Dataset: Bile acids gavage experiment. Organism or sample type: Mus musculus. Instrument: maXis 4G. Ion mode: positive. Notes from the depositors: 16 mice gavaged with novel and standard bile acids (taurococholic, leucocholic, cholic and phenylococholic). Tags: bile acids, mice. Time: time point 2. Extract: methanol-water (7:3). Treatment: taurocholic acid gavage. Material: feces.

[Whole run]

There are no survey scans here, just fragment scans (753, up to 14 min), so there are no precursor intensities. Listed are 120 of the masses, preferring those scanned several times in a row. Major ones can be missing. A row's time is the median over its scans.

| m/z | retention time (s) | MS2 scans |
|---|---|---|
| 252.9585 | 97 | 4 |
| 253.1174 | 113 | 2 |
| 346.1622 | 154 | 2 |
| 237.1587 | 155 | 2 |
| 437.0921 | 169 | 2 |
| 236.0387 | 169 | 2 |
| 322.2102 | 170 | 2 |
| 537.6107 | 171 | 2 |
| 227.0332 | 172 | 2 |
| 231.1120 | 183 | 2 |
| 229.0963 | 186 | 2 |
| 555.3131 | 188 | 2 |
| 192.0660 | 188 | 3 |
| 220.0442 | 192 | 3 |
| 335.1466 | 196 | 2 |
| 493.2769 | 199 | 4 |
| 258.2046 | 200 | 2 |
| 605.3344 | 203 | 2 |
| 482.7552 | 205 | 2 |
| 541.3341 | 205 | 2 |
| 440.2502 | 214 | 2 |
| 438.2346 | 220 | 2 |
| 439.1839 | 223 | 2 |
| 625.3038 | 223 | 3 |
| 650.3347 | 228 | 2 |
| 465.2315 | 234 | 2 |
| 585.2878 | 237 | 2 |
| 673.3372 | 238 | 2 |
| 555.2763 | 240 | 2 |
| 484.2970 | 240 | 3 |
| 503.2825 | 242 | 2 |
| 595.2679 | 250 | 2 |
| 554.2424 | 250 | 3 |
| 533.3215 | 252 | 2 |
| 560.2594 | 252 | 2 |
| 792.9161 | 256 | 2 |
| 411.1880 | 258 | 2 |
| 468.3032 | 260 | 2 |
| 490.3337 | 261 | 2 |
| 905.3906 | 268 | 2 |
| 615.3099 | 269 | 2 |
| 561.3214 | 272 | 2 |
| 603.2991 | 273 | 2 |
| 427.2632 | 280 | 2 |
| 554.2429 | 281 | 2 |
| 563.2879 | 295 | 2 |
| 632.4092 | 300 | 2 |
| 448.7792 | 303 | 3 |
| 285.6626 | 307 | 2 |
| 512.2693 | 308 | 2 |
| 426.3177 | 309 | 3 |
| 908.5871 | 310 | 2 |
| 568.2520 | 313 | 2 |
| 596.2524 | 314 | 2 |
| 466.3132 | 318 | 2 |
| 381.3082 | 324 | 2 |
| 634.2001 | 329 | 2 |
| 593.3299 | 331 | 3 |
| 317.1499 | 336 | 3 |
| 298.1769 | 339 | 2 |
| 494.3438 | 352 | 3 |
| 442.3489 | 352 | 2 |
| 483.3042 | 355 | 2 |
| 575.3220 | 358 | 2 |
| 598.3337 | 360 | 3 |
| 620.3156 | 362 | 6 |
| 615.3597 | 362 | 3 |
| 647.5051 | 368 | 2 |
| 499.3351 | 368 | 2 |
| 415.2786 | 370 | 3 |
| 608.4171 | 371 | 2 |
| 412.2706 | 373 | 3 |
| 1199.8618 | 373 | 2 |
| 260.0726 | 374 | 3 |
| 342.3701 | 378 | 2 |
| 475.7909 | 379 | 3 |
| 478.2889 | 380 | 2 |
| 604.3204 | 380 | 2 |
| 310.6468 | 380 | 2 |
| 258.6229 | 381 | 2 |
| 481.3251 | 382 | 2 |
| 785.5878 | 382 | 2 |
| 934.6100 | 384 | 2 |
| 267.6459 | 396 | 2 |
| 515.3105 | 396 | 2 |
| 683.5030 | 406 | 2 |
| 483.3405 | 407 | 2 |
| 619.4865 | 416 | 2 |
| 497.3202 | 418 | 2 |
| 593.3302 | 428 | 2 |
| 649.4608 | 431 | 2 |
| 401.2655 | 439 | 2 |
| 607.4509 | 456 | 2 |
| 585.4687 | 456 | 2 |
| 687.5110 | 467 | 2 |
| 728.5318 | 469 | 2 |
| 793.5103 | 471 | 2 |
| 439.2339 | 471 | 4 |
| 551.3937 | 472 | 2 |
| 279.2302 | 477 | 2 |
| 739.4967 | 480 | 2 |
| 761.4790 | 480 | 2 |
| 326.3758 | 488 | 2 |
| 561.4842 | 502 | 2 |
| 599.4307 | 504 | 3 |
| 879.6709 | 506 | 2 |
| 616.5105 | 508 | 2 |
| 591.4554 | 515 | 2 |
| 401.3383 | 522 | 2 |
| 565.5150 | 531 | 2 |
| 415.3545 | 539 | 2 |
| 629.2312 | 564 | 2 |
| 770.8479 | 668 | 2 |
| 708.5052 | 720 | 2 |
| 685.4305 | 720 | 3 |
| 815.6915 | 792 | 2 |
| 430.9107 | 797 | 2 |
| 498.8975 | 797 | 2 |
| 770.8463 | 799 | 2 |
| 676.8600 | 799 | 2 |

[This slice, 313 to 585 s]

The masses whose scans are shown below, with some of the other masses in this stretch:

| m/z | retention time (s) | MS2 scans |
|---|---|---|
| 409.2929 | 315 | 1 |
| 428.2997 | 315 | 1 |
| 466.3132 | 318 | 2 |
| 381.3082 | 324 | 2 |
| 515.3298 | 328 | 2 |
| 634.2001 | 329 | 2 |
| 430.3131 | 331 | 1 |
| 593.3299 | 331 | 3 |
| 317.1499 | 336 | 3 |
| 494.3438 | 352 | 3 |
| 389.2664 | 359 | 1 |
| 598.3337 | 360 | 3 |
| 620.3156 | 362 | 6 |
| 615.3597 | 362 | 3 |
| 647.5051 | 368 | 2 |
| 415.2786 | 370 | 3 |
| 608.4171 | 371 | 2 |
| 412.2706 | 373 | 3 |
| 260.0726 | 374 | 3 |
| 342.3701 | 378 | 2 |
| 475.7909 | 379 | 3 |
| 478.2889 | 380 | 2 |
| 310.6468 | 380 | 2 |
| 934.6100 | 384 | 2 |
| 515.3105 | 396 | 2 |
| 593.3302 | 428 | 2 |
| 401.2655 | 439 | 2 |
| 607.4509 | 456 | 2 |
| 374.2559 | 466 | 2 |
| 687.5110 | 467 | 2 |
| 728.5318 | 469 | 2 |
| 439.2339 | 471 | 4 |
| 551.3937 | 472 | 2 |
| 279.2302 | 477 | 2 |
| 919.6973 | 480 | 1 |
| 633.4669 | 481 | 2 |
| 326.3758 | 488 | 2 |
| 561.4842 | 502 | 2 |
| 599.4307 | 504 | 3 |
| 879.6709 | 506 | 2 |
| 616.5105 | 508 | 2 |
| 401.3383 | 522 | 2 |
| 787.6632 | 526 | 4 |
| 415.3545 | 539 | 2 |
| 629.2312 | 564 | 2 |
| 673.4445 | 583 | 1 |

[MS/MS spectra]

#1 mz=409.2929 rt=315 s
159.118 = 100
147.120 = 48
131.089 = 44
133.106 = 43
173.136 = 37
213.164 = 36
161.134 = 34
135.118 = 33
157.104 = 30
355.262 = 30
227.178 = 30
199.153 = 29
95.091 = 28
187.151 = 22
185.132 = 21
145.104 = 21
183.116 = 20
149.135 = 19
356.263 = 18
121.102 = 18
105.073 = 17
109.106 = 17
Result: Composition C24H41O5+; not identified further.

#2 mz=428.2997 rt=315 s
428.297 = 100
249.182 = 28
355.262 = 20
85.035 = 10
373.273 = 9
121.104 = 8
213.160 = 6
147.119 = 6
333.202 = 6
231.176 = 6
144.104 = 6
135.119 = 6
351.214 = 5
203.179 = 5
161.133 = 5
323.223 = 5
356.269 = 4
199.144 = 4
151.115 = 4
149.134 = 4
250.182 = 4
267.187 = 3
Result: Low-mass fragments fit 149.134 C11H17+, 144.104 C7H14NO2+. Formula: undetermined. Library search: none.

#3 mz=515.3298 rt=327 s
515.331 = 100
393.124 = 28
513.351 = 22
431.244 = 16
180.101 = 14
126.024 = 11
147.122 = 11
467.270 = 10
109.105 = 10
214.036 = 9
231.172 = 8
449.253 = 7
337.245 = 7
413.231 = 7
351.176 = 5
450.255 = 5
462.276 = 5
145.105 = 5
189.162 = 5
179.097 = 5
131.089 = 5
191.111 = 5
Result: Tentative composition C26H47N2O8+. This spectrum alone may not be enough to confirm it.

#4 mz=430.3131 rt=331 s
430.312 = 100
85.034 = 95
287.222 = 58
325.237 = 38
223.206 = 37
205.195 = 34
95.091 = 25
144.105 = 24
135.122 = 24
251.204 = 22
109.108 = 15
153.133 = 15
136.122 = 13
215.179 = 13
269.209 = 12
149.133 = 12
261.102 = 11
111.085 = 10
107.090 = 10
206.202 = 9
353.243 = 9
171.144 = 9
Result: Low-mass fragments fit 149.133 C11H17+. Formula: undetermined. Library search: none.

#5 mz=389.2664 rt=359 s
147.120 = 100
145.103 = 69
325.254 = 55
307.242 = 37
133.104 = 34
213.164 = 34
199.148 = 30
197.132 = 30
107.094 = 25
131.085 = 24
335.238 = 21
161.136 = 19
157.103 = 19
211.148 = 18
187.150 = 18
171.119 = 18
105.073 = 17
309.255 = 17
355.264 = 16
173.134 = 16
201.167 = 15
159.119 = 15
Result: Losses from the precursor: 3 H2O to 335.238, CH2O2 + H2O to 325.254. Fragment formulas: 325.254 C23H33O+, 145.103 C11H13+. Composition C24H37O4+; not identified further. Class: Steroids and steroid derivatives.

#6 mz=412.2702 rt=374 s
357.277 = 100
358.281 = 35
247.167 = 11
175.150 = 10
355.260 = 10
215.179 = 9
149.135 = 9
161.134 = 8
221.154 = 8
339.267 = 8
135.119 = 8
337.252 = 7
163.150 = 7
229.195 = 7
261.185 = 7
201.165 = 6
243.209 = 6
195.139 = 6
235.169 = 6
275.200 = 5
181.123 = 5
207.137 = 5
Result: Low-mass fragments fit 163.150 C12H19+, 161.134 C12H17+, 135.119 C10H15+. Formula: undetermined. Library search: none.

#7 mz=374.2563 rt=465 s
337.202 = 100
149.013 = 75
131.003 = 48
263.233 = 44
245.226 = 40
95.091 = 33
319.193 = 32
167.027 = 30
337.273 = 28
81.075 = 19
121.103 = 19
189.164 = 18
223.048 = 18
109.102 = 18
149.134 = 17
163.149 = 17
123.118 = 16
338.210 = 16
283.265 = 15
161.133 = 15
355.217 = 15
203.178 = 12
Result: Low-mass fragments fit 161.133 C12H17+, 149.134 C11H17+, 123.118 C9H15+, 121.103 C9H13+, 109.102 C8H13+. Formula: undetermined. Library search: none.

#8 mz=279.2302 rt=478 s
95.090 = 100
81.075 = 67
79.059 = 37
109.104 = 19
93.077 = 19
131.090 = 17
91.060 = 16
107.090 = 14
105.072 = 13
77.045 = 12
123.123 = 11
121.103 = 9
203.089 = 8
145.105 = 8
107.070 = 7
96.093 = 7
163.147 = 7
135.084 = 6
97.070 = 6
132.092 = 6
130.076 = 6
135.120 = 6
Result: Composition C18H31O2+; not identified further. A better scan would help confirm this. Much of the strong signal is not assigned to this ion.

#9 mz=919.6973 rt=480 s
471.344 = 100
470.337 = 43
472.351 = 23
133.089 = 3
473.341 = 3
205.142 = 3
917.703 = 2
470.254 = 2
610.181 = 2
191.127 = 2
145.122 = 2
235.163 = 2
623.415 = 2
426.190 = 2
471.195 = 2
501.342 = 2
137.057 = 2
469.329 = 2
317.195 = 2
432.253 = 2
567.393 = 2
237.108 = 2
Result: Tentative composition C56H96NaO8+.

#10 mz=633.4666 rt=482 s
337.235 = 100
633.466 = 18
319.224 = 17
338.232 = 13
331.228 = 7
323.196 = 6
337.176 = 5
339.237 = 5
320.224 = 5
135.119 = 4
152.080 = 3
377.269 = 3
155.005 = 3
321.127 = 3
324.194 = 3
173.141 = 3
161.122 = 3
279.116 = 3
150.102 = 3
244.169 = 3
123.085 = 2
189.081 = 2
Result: Tentative composition C36H66NaO7+. A better scan would help confirm this.

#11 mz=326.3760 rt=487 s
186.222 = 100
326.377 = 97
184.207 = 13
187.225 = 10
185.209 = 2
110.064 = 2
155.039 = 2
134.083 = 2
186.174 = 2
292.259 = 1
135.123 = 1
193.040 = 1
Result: Tentative formulas, best first: C22H48N+ 0.74. Under C22H48N+: fragments: 186.222 C12H28N+, 184.207 C12H26N+. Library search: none.

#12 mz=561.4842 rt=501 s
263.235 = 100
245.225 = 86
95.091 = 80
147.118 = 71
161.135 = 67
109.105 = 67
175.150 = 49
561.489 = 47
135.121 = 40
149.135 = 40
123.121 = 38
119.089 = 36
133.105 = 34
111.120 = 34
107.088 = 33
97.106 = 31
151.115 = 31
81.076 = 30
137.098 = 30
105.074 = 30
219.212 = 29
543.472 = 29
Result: Tentative composition C36H65O4+. Another ion of the same compound would help confirm this. Much of the strong signal is not assigned to this ion.

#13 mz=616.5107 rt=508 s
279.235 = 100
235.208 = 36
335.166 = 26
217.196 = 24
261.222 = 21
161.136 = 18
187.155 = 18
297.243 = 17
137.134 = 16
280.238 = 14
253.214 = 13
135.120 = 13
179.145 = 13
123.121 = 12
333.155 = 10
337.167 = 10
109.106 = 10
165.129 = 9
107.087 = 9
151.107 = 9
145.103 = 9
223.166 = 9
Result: Fragment formulas: 279.235 C18H31O2+, 261.222 C18H29O+, 235.208 C16H27O+, 217.196 C16H25+. Tentative composition C35H70NO7+.

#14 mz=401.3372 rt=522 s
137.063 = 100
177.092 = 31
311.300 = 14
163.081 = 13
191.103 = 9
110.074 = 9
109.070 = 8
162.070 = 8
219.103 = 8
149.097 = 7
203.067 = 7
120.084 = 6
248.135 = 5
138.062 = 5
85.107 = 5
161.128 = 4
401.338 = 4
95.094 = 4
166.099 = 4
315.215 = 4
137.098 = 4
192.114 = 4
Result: Tentative composition C27H45O2+. A better scan would help confirm this. Much of the strong signal is not assigned to this ion.

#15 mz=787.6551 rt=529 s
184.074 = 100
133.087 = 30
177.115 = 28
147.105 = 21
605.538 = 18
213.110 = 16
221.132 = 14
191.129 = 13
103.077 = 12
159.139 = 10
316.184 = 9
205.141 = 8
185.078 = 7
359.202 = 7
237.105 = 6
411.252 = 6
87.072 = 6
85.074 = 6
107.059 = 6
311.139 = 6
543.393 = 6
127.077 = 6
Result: Low-mass fragments fit 127.077 C7H11O2+, 103.077 C5H11O2+. Formula: undetermined. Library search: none.

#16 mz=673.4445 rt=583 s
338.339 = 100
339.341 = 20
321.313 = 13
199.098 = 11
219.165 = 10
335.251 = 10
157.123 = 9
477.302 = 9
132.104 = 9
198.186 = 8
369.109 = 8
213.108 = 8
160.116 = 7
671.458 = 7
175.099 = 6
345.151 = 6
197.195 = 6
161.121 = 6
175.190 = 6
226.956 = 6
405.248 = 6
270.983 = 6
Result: Low-mass fragments fit 132.104 C6H14NO2+. Formula: undetermined. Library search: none.

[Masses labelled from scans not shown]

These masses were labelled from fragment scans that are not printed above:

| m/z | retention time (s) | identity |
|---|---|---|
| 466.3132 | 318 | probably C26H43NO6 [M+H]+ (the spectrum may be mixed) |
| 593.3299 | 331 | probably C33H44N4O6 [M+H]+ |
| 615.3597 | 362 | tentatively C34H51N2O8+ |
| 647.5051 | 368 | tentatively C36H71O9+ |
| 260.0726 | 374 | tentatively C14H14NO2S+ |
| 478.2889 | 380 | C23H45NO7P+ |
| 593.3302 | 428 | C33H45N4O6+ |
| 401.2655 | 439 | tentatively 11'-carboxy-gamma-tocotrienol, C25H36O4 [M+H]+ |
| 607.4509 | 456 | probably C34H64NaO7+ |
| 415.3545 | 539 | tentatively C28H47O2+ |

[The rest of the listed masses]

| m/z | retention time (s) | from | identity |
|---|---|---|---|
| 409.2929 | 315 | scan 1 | probably C24H41O5+ |
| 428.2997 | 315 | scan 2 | unlabelled |
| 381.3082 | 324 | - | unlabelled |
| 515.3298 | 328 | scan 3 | tentatively C26H47N2O8+ |
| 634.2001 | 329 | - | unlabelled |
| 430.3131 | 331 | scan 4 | unlabelled |
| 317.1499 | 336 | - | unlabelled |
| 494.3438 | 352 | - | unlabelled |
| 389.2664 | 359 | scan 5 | C24H37O4+ |
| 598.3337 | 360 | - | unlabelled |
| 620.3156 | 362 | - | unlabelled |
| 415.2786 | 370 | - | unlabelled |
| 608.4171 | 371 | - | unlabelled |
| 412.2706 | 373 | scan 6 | unlabelled |
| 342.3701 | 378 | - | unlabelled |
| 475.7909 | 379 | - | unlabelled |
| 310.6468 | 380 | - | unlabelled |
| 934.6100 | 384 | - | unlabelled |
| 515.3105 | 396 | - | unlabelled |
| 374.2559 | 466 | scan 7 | unlabelled |
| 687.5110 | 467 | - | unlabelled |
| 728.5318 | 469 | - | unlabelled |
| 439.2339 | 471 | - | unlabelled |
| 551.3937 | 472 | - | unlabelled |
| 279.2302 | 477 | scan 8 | probably C18H31O2+ (the spectrum may be mixed) |
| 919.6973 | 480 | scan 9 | tentatively C56H96NaO8+ |
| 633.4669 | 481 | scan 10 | tentatively C36H66NaO7+ |
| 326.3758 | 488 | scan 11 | unlabelled |
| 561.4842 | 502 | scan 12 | tentatively C36H65O4+ (the spectrum may be mixed) |
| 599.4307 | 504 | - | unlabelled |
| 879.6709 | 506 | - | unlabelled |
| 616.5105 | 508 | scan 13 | tentatively C35H70NO7+ |
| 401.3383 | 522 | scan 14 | tentatively C27H45O2+ (the spectrum may be mixed) |
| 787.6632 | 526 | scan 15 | unlabelled |
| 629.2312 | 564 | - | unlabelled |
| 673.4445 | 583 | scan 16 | unlabelled |